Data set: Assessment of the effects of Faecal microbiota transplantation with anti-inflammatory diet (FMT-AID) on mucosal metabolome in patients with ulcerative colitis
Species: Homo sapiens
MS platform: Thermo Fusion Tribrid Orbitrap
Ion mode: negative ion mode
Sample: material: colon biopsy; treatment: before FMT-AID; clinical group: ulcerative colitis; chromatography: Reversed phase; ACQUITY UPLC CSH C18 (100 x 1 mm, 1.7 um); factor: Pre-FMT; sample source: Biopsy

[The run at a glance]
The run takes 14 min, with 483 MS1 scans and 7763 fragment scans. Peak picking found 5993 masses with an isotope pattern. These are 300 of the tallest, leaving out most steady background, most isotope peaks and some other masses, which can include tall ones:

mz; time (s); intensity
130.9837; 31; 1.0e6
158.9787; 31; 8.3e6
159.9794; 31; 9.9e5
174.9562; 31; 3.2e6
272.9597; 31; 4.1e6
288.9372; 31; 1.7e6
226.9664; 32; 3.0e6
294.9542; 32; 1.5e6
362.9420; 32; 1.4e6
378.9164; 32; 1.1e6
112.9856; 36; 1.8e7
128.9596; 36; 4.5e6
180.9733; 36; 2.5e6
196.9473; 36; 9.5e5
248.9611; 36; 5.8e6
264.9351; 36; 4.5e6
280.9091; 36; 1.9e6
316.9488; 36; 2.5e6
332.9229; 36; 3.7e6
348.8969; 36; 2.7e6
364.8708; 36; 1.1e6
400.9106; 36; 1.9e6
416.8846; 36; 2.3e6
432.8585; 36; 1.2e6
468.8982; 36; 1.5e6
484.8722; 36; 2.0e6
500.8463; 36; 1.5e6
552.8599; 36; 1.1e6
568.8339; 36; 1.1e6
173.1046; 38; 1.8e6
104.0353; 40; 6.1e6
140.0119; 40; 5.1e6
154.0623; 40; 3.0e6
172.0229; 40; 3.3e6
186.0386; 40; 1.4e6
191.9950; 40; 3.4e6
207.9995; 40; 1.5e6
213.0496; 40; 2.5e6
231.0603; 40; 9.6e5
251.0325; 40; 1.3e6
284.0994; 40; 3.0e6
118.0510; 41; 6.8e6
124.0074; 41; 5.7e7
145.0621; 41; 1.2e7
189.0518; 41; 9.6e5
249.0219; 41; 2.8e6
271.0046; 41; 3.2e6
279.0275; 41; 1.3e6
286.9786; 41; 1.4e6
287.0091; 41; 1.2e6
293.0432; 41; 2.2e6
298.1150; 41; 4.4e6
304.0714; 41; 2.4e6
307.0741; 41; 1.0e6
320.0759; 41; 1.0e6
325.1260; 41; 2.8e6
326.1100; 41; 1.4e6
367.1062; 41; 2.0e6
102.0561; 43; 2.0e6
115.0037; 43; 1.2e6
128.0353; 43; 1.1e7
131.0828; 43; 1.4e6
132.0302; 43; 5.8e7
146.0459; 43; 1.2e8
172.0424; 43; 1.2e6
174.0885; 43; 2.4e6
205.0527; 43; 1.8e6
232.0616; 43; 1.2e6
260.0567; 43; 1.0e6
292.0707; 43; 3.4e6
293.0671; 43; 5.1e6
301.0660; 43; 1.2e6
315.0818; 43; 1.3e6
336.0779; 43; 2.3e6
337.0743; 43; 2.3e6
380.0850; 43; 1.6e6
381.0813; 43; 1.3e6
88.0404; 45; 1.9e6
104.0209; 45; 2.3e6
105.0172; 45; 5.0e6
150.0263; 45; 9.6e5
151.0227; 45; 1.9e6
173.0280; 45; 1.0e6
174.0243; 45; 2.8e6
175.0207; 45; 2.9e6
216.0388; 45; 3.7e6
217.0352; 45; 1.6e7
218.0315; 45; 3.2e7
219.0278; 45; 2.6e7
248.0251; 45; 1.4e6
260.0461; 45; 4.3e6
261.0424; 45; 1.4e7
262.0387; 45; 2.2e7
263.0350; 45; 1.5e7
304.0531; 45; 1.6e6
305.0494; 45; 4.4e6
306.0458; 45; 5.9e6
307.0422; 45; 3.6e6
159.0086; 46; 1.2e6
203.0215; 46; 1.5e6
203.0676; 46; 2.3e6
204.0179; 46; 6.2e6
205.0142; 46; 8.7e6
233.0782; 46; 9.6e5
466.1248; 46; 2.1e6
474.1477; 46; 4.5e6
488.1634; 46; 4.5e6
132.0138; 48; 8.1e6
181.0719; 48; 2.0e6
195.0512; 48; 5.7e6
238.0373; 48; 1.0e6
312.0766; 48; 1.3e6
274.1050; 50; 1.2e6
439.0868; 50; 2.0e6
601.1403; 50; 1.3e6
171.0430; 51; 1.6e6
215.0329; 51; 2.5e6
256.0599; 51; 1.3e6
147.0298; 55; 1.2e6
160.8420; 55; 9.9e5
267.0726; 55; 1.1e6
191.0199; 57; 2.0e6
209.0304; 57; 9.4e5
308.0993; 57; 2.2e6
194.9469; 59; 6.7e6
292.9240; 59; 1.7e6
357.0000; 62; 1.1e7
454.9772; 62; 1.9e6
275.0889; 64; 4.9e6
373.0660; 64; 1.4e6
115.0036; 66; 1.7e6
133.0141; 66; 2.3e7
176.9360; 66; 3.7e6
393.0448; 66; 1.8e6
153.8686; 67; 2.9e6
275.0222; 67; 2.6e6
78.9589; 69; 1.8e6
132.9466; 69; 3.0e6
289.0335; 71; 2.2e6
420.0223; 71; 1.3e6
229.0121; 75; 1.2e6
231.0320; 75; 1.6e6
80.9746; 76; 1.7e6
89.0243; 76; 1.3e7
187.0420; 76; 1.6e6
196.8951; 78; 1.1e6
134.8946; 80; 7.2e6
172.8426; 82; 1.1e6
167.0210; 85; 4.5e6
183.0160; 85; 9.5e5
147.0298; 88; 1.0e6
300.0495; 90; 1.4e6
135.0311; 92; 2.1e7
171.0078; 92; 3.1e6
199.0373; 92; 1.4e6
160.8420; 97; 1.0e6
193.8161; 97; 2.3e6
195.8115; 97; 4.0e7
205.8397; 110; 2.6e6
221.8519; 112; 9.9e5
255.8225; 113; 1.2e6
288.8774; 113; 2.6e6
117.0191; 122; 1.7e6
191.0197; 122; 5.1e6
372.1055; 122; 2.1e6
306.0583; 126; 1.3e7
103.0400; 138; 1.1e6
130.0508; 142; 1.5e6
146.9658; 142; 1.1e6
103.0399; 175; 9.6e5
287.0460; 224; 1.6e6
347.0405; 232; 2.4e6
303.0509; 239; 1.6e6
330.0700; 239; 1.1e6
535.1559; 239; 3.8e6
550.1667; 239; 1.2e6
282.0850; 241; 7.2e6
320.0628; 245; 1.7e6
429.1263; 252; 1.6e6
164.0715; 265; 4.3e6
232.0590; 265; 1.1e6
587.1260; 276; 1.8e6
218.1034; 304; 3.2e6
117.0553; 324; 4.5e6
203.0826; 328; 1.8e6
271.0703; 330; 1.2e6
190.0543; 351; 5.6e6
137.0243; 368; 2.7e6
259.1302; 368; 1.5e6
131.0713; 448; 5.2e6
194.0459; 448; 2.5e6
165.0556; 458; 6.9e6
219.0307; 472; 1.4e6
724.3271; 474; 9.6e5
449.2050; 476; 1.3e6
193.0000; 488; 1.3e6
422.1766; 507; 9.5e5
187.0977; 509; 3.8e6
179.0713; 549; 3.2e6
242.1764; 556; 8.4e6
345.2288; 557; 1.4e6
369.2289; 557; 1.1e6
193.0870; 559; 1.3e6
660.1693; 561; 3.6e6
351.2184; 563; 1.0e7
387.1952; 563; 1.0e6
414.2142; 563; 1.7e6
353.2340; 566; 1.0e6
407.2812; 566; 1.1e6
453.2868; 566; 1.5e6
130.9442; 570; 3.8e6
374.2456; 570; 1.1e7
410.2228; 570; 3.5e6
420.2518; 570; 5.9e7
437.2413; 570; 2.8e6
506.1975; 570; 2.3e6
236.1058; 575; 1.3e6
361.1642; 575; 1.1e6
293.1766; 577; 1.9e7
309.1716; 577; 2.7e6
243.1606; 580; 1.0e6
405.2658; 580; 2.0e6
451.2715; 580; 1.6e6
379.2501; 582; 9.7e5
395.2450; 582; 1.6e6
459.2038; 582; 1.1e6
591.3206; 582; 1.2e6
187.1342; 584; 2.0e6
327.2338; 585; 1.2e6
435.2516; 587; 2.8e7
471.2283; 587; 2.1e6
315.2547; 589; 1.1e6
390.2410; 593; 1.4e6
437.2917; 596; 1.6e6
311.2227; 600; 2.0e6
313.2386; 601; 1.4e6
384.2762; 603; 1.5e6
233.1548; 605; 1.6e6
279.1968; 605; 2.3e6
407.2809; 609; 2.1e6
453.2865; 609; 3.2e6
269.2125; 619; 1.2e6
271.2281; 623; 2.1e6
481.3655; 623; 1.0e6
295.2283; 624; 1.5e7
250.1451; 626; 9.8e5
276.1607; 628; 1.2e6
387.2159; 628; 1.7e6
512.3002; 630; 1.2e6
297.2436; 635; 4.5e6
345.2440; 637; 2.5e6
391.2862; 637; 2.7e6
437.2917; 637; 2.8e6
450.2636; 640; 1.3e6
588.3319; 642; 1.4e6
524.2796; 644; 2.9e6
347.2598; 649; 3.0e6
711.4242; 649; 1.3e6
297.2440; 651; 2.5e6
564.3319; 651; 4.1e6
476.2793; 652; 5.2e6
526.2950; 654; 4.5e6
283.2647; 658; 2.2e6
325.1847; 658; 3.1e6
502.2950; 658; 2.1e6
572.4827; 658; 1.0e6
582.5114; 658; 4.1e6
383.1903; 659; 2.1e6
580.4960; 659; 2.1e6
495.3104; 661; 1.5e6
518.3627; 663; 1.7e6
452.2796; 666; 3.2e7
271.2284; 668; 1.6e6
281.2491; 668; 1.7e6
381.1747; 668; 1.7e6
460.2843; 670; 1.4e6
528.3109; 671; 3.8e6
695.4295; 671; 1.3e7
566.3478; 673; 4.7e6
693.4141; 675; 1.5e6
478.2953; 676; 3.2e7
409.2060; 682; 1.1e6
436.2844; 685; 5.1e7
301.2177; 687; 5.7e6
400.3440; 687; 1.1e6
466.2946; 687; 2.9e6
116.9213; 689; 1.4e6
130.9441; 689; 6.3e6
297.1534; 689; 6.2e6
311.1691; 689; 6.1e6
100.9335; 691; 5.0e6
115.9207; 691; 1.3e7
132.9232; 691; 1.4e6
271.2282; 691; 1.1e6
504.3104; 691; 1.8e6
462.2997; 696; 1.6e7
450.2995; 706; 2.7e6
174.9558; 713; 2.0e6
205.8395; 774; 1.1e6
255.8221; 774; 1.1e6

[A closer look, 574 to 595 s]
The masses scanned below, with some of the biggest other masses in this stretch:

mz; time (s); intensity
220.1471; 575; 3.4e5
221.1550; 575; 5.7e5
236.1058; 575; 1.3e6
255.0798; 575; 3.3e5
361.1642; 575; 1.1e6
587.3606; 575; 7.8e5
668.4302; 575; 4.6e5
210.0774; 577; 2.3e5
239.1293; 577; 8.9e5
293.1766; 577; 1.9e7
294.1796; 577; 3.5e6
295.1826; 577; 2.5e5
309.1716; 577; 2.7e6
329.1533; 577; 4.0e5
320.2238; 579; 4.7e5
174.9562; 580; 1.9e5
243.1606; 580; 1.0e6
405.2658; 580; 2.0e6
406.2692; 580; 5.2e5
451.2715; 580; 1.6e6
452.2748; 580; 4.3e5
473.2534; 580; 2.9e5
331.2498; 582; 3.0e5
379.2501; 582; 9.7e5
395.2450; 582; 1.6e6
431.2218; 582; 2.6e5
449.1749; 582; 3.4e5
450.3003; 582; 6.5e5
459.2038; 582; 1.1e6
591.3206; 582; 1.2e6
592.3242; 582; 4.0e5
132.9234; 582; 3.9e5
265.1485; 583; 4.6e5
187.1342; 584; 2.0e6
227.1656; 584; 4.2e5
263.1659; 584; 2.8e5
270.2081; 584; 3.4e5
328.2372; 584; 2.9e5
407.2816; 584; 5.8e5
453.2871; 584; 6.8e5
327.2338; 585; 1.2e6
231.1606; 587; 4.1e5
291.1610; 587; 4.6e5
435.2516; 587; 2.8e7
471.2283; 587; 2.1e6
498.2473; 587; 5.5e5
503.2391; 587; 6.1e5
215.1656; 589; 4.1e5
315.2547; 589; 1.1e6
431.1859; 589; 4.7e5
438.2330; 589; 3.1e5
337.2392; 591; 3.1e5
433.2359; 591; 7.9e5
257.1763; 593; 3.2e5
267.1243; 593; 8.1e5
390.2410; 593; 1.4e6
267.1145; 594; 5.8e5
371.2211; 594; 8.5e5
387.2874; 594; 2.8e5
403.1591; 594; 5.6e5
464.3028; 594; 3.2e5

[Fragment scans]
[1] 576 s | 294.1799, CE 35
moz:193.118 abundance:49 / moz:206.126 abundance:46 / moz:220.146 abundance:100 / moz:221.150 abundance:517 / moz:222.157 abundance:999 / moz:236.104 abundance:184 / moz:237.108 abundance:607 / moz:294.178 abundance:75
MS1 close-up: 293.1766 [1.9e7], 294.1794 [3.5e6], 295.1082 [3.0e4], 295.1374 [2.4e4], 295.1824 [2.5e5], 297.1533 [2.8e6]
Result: Ion formula C17H25O4-; adduct and structure open. What was isolated is the M+1 isotope of that ion.

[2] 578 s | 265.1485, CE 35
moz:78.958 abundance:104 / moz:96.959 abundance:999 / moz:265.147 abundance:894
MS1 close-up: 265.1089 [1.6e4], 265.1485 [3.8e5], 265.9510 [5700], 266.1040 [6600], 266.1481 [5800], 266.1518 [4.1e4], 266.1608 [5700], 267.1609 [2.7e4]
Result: Dodecyl sulfate, CCCCCCCCCCCCOS(=O)(=O)O or a close isomer (C12H26O4S, [M-H]-). Confidence 0.90. Class: Organic sulfuric acids and derivatives.
Peaks: 265.147 = precursor; 96.959 = HO4S-

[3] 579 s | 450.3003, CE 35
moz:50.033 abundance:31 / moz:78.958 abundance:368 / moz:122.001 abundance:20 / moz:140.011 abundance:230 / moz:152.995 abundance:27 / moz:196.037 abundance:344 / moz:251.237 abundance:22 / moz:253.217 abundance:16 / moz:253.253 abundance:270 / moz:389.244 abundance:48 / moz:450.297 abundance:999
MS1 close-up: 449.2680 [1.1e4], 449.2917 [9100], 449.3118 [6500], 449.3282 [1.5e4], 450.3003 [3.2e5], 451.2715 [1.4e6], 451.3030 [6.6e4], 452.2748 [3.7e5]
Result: Ion formula C22H45NO6P-; adduct and structure open. Confidence 1.00. Class: Glycerophospholipids.
Peaks: 450.297 = precursor; 389.244 = C20H38O5P- (loss of C2H7NO); 253.253 = C17H33O-; 251.237 = C17H31O-; 196.037 = C5H11NO5P-; 152.995 = C3H6O5P-; 140.011 = C2H7NO4P-; 122.001 = C2H5NO3P-; 78.958 = O3P-

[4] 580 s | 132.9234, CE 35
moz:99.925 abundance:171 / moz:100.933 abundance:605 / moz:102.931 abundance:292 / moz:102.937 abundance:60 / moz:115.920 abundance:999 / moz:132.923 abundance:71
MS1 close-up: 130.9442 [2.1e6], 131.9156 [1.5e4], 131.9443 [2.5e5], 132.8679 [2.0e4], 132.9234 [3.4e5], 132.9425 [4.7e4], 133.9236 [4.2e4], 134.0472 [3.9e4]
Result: Reads as inorganic or metal-containing ion. Confidence 0.80.

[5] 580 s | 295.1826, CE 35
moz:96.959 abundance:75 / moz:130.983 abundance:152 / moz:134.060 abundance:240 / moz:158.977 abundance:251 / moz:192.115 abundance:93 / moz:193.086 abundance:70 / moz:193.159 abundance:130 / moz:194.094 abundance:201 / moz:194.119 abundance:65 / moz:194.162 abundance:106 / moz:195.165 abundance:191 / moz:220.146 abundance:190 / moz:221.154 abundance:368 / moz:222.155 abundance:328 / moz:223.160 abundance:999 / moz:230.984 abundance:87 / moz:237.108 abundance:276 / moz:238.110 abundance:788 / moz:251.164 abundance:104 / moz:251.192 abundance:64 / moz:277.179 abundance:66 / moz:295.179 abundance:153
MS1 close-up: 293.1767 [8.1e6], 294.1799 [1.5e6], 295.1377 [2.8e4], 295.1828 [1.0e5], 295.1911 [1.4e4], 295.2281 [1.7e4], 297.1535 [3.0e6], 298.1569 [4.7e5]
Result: Tentative composition C17H25O4-. What was isolated is the M+2 isotope of that ion.

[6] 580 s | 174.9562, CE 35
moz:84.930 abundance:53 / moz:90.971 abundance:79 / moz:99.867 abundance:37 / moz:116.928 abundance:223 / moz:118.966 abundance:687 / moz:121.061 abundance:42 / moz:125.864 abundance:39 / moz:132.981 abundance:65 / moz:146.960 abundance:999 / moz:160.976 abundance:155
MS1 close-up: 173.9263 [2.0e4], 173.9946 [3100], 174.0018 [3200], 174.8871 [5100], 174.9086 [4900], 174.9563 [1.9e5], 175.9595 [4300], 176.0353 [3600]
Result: Likely calcium adduct ion: CaC3H3O6-. Confidence 0.89.

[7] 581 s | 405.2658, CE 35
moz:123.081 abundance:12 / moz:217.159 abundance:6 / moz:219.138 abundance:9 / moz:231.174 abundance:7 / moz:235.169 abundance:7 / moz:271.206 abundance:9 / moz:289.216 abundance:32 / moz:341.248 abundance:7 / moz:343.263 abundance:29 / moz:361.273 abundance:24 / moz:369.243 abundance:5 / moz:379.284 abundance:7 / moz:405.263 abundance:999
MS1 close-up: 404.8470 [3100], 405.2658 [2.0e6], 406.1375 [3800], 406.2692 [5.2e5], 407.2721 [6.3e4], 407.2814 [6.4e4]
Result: [M-H]- of C24H38O5. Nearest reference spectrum 7-Ketodeoxycholic acid, C1(=O)CC2CC(O)CCC2(C)C2CC(O)C3(C)C(C(C)CCC(=O)O)CCC3C12; the fit is partial, so an isomer is as likely. Ambiguous: 3-Dehydrocholic acid (CC(CCC(=O)O)C1CCC2C3C(O)CC4CC(=O)CCC4(C)C3CC(O)C12C) fits too.
Peaks: 405.263 = precursor; 369.243 = C24H33O3- (loss of 2 H2O); 361.273 = C23H37O3- (loss of CO2); 343.263 = C23H35O2- (loss of CH2O3); 341.248 = C23H33O2- (loss of CH2O2 + H2O); 289.216 = C19H29O2-; 271.206 = C19H27O-; 235.169 = C15H23O2-; 231.174 = C16H23O-; 219.138 = C14H19O2-; 217.159 = C15H21O-; 123.081 = C8H11O-

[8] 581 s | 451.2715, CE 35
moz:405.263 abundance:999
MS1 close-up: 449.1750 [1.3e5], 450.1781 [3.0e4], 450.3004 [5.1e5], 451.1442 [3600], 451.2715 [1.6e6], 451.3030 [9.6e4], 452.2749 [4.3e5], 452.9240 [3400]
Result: Appears at about the same time as scan 7, and the two masses fit one molecule, C24H38O5, as [M-H]- there and [M+HCOO]- here. So this ion is probably C25H39O7-.
Peaks: 405.263 = C24H37O5- (loss of CH2O2)

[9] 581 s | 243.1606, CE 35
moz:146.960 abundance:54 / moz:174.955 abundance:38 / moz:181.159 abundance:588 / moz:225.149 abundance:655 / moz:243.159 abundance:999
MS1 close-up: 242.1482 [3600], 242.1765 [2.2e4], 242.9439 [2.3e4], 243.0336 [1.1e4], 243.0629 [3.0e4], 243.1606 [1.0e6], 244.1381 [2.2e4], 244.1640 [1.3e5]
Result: C13H24O4, seen as [M-H]-. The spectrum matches Brassylic acid, O=C(O)CCCCCCCCCCCC(=O)O (MSI level 2). The spectrum does not place double bonds or branches. (Fatty Acyls).
Peaks: 243.159 = precursor; 225.149 = C13H21O3- (loss of H2O); 181.159 = C12H21O- (loss of CH2O3)

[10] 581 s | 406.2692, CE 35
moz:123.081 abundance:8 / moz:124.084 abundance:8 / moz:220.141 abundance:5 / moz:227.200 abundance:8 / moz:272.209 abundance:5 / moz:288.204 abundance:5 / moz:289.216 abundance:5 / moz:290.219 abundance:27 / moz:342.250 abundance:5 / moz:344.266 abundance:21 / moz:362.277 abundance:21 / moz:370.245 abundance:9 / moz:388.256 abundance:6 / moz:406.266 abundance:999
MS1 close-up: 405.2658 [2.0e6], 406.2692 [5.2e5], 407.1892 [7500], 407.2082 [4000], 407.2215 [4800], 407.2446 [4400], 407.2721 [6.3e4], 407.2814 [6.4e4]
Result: Ion formula C24H37O5-; adduct and structure open. What was isolated is the M+1 isotope of that ion.

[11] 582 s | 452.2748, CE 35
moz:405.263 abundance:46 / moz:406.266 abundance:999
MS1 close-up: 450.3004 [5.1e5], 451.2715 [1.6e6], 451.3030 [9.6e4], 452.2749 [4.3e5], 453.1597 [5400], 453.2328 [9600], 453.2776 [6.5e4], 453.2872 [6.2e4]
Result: Ion formula C25H39O7-; adduct and structure open. What was isolated is the M+1 isotope of that ion.

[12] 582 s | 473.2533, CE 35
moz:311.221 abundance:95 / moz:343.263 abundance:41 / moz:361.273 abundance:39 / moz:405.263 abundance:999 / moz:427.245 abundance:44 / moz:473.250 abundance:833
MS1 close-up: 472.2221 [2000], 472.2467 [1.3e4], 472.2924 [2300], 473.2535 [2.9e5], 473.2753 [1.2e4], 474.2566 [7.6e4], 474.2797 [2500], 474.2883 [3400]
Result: Appears at about the same time as scan 7, and the two masses fit one molecule, C24H38O5, as [M-H]- there and [M-H+HCOONa]- here. So this ion is probably C25H38NaO7-.
Peaks: 473.250 = precursor; 427.245 = C24H36NaO5- (loss of CH2O2); 405.263 = C24H37O5- (loss of CHNaO2); 343.263 = C23H35O2-; 311.221 = C18H31O4-

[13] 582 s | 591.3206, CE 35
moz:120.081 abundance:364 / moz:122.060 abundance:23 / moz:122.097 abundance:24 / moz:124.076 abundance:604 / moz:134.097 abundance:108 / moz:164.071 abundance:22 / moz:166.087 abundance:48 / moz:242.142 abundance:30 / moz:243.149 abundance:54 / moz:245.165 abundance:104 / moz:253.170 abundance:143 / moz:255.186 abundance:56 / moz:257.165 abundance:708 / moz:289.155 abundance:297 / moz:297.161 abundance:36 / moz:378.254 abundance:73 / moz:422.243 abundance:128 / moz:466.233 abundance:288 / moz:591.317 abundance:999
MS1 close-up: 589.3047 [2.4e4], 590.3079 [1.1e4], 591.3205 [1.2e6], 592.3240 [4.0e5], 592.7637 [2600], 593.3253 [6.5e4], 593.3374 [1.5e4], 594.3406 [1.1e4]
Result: Ion C33H43N4O6-, likely [M-H]- of C33H44N4O6; structure open. Confidence 0.99. Class: Tetrapyrroles and derivatives.
Chance of each structure for C33H44N4O6 [M-H]-: Urobilinogen, CCC1=C(C)C(Cc2[nH]c(Cc3[nH]c(CC4NC(=O)C(C)=C4CC)c(C)c3CCC(=O)O)c(CCC(=O)O)c2C)NC1=O (0.43); CCC1=C(C)C(Cc2[nH]c(Cc3[nH]c(CC4NC(=O)C(CC)=C4C)c(C)c3CCC(=O)O)c(CCC(=O)O)c2C)NC1=O (0.06); not listed (0.51)
Peaks: 591.317 = precursor; 466.233 = C26H32N3O5-; 422.243 = C25H32N3O3-; 378.254 = C24H32N3O-; 289.155 = C16H21N2O3-; 257.165 = C16H21N2O-; 255.186 = C17H23N2-; 253.170 = C17H21N2-; 245.165 = C15H21N2O-; 243.149 = C15H19N2O-; 166.087 = C9H12NO2-; 134.097 = C9H12N-; 124.076 = C7H10NO-; 120.081 = C8H10N-

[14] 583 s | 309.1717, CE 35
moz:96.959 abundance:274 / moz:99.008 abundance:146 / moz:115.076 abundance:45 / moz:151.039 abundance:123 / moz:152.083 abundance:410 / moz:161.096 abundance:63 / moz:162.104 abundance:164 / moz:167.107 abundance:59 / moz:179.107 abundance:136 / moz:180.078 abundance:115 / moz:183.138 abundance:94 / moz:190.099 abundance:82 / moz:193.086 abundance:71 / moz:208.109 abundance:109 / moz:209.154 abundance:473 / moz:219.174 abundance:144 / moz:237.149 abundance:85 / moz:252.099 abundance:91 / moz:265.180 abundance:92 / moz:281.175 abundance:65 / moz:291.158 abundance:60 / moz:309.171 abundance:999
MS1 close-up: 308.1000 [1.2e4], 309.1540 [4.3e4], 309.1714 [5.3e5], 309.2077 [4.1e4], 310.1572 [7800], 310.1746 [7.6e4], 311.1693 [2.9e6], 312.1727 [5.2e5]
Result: Tentative composition C17H25O5-. Confidence 0.83.
Peaks: 309.171 = precursor; 291.158 = C17H23O4- (loss of H2O); 281.175 = C16H25O4- (loss of CO); 265.180 = C16H25O3- (loss of CO2); 252.099 = C13H16O5-•; 237.149 = C14H21O3- (loss of C3H4O2); 219.174 = C15H23O- (loss of C2H2O4); 209.154 = C13H21O2-; 208.109 = C12H16O3-•; 193.086 = C11H13O3-; 190.099 = C12H14O2-•; 183.138 = C11H19O2-; 180.078 = C10H12O3-•; 179.107 = C11H15O2-; 167.107 = C10H15O2-; 162.104 = C11H14O-•; 161.096 = C11H13O-; 152.083 = C9H12O2-•; 151.039 = C8H7O3-; 115.076 = C6H11O2-; 99.008 = C4H3O3-

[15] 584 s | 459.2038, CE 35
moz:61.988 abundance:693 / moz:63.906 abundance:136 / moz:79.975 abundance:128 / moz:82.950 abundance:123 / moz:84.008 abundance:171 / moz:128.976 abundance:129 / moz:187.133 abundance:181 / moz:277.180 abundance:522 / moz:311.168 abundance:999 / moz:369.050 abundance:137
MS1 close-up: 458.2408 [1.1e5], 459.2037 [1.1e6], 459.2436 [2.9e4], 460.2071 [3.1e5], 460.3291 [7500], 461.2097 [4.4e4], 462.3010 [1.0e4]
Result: No formula scored well. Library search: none.

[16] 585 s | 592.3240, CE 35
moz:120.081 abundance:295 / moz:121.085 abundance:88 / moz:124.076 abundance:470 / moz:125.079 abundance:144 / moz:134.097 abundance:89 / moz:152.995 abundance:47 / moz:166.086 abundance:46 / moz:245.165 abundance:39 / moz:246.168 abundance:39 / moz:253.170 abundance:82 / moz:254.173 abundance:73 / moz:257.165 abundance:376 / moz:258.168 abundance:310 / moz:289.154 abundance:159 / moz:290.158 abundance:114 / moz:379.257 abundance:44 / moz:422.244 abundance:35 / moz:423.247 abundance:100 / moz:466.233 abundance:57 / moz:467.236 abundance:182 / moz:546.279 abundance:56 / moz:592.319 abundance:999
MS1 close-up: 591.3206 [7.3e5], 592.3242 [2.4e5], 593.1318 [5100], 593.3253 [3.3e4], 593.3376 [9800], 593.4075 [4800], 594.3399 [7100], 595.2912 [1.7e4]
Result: Ion C33H43N4O6-, likely [M-H]- of C33H44N4O6; structure open. Confidence 0.91. Class: Tetrapyrroles and derivatives. What was isolated is the M+1 isotope of that ion.

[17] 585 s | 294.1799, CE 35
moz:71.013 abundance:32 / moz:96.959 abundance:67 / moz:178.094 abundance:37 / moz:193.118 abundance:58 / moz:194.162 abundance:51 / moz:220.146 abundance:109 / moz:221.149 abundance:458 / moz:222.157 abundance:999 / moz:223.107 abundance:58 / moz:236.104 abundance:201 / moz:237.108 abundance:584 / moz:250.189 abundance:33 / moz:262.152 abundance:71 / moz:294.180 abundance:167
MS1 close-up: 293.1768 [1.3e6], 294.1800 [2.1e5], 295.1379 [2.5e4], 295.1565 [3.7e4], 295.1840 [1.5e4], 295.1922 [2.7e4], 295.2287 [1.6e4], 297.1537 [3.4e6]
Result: Ion formula C17H25O4-; adduct and structure open. What was isolated is the M+1 isotope of that ion.

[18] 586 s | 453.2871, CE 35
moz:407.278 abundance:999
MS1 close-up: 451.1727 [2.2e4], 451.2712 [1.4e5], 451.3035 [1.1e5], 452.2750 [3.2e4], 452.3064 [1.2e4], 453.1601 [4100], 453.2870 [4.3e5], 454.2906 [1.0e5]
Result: Ion formula C25H41O7-; adduct and structure open. Confidence 0.99.
Peaks: 407.278 = C24H39O5- (loss of CH2O2)

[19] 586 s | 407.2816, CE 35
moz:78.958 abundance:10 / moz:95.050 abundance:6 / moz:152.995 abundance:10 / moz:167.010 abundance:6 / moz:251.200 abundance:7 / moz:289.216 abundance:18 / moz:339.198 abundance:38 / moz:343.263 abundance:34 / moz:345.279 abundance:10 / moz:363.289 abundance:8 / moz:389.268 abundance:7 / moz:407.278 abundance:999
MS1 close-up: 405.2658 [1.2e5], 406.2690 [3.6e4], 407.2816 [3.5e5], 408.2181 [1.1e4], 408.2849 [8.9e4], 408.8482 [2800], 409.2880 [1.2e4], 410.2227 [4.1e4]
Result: Ion formula C24H39O5-; adduct and structure open. Confidence 1.00.
Peaks: 407.278 = precursor; 389.268 = C24H37O4- (loss of H2O); 363.289 = C23H39O3- (loss of CO2); 345.279 = C23H37O2- (loss of CH2O3); 343.263 = C23H35O2- (loss of CH2O2 + H2O); 289.216 = C19H29O2-; 251.200 = C16H27O2-; 95.050 = C6H7O-

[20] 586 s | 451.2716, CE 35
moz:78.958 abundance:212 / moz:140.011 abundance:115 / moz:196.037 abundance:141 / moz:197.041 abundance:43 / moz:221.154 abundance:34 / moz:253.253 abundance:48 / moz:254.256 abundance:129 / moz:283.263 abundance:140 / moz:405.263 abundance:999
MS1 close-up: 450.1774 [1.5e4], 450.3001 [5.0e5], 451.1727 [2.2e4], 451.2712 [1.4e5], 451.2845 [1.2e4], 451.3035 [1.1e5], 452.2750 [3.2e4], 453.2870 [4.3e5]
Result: Elutes with scan 7, and the two masses fit one molecule, C24H38O5, as [M-H]- there and [M+HCOO]- here. The ion is then C25H39O7-.
Peaks: 405.263 = C24H37O5- (loss of CH2O2); 283.263 = C18H35O2-; 253.253 = C17H33O-; 196.037 = C9H8O5-•; 140.011 = C6H4O4-•

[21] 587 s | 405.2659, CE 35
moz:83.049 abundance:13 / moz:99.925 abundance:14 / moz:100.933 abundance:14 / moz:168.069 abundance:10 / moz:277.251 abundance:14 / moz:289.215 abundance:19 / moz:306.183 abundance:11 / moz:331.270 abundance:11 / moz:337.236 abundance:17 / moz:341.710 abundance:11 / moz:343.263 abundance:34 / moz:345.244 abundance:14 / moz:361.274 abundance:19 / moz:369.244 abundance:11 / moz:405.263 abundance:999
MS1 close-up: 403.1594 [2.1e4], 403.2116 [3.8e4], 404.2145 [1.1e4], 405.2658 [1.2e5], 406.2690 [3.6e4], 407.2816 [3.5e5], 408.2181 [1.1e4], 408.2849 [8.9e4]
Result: Ion formula C24H37O5-; adduct and structure open.

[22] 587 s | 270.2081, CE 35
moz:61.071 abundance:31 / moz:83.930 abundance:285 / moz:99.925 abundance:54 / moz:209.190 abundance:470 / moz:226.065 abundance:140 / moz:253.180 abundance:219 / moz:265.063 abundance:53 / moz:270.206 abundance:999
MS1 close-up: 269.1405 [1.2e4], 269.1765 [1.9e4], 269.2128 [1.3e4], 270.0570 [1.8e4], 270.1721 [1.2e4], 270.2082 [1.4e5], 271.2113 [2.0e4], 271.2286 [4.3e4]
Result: Ion C15H28NO3-, likely [M-H]- of C15H29NO3; structure open. Confidence 0.98. Class: Fatty Acyls.
Chance of each structure for C15H29NO3 [M-H]-: 15-amino-15-oxopentadecanoic acid, NC(=O)CCCCCCCCCCCCCC(=O)O (in silico) (0.20); not listed (0.80)
Peaks: 270.206 = precursor; 253.180 = C15H25O3- (loss of NH3); 209.190 = C14H25O- (loss of CH3NO2)

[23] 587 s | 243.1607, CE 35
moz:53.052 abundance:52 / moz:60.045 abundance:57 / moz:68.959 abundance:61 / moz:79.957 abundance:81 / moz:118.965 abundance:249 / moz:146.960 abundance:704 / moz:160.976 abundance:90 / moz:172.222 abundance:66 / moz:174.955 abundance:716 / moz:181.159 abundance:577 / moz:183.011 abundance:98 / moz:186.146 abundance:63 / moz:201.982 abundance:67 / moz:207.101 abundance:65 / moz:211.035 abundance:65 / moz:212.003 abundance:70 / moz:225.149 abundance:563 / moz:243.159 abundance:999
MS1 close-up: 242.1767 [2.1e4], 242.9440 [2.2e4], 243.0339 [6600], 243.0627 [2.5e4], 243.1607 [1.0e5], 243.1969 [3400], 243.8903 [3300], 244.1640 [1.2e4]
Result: Ion formula C13H23O4-; adduct and structure open.

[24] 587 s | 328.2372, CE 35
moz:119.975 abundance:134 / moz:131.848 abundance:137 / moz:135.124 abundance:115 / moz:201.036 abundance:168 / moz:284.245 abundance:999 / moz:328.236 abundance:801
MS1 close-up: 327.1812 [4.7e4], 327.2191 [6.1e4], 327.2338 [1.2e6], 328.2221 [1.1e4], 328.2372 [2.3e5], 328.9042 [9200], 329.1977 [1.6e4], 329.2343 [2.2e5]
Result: Ion formula C22H31O2-; adduct and structure open. What was isolated is the M+1 isotope of that ion.

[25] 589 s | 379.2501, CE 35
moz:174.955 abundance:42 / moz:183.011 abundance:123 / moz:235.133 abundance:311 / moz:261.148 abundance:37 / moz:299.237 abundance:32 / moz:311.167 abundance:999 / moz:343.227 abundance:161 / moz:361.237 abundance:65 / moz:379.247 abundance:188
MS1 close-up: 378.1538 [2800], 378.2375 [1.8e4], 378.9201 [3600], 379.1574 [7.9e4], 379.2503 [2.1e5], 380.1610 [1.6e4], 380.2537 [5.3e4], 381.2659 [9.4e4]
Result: Ion C22H35O5-, likely [M-H]- of C22H36O5; structure open. Much of the strong signal is not assigned to this ion.

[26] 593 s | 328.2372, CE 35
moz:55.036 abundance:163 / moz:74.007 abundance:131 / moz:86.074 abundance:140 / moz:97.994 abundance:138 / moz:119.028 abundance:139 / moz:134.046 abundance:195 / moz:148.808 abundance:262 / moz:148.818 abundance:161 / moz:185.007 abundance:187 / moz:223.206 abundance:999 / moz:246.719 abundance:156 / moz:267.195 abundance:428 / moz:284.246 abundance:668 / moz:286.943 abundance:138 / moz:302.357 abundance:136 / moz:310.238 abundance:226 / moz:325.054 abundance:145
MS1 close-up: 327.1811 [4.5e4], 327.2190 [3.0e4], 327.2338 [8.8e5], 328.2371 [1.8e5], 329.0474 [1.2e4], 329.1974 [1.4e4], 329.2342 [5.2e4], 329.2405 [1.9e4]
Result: Ion formula C22H31O2-; adduct and structure open. What was isolated is the M+1 isotope of that ion.

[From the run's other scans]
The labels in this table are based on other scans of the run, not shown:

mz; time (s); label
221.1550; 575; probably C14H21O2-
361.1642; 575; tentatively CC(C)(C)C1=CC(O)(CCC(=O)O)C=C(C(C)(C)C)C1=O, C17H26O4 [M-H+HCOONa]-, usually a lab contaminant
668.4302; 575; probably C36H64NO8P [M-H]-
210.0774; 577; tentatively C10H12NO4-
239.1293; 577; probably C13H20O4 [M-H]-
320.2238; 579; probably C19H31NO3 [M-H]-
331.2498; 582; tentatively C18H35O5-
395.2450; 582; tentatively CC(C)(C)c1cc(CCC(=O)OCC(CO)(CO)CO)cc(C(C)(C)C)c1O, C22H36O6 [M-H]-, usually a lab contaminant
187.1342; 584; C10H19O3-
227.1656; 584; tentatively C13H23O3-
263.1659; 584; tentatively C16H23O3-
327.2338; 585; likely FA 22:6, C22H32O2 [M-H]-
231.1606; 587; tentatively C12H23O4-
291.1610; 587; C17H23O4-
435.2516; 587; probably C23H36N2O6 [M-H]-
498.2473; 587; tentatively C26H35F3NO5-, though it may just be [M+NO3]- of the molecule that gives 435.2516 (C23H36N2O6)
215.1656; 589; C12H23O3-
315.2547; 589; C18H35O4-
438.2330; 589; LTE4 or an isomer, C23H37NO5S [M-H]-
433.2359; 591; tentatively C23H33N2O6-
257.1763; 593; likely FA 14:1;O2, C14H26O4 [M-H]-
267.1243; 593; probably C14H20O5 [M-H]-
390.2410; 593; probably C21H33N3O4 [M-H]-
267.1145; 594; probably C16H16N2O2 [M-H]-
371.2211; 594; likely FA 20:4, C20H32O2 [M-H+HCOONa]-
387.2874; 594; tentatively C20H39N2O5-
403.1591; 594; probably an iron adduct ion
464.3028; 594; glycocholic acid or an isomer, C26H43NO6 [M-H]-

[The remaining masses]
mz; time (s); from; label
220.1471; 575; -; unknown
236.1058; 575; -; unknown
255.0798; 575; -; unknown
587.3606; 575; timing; probably [2M-H]- of the molecule that gives 361.1642 (tentatively CC(C)(C)C1=CC(O)(CCC(=O)O)C=C(C(C)(C)C)C1=O), usually a lab contaminant
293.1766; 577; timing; probably [M-H]- of the molecule that gives 361.1642 (tentatively CC(C)(C)C1=CC(O)(CCC(=O)O)C=C(C(C)(C)C)C1=O), usually a lab contaminant
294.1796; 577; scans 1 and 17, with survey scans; probably an isotope peak of 293.1766
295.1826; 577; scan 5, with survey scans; probably an isotope peak of 293.1766
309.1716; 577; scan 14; tentatively C17H25O5-
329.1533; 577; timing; probably [M+Cl]- of the molecule that gives 361.1642 (tentatively CC(C)(C)C1=CC(O)(CCC(=O)O)C=C(C(C)(C)C)C1=O), usually a lab contaminant
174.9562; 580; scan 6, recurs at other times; probably a calcium adduct ion (perhaps background, or a peak's tail)
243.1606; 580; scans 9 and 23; putatively Brassylic acid or an isomer, C13H24O4 [M-H]-, usually a lab contaminant
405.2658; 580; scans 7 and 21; tentatively 7-Ketodeoxycholic acid or an isomer, C24H38O5 [M-H]-
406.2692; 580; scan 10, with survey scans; probably an isotope peak of 405.2658
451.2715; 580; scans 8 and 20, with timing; probably [M+HCOO]- of the molecule that gives 405.2658 (tentatively 7-Ketodeoxycholic acid or an isomer)
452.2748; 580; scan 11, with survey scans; probably an isotope peak of 451.2715
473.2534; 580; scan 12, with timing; probably [M-H+HCOONa]- of the molecule that gives 405.2658 (tentatively 7-Ketodeoxycholic acid or an isomer)
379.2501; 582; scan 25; probably C22H36O5 [M-H]- (the spectrum may be mixed)
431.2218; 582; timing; probably [M+Cl]- of the molecule that gives 395.2450 (C22H36O6), usually a lab contaminant
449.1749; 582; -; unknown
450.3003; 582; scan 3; C22H45NO6P-
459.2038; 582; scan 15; unknown
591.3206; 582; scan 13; probably C33H44N4O6 [M-H]-
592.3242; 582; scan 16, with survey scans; probably an isotope peak of 591.3206
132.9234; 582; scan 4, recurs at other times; probably an inorganic or metal-containing ion (perhaps background, or a peak's tail)
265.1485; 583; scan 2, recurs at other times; Dodecyl sulfate or an isomer, C12H26O4S [M-H]-, usually a lab contaminant (perhaps background, or a peak's tail)
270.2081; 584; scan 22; probably C15H29NO3 [M-H]-
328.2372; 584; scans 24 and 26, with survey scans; probably an isotope peak of 327.2338
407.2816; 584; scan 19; C24H39O5-
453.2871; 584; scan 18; C25H41O7-
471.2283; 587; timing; probably [M+Cl]- of the molecule that gives 435.2516 (C23H36N2O6)
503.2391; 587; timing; probably [M-H+HCOONa]- of the molecule that gives 435.2516 (C23H36N2O6)
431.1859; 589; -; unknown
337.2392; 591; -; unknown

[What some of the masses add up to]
- At 575 s, 4 masses probably come from one molecule, tentatively CC(C)(C)C1=CC(O)(CCC(=O)O)C=C(C(C)(C)C)C1=O (C17H26O4), usually a lab contaminant: 361.1642 [M-H+HCOONa]-, 293.1766 [M-H]-, 329.1533 [M+Cl]- and 587.3606 [2M-H]-.
- At 580 s, 3 masses probably come from one molecule, tentatively 7-Ketodeoxycholic acid or an isomer (C24H38O5): 405.2658 [M-H]-, 451.2715 [M+HCOO]- and 473.2534 [M-H+HCOONa]-.
- At 582 s, 2 masses probably come from one molecule, tentatively CC(C)(C)c1cc(CCC(=O)OCC(CO)(CO)CO)cc(C(C)(C)C)c1O (C22H36O6), usually a lab contaminant: 395.2450 [M-H]- and 431.2218 [M+Cl]-.
- At 587 s, 3 masses probably come from one molecule, C23H36N2O6: 435.2516 [M-H]-, 471.2283 [M+Cl]- and 503.2391 [M-H+HCOONa]-.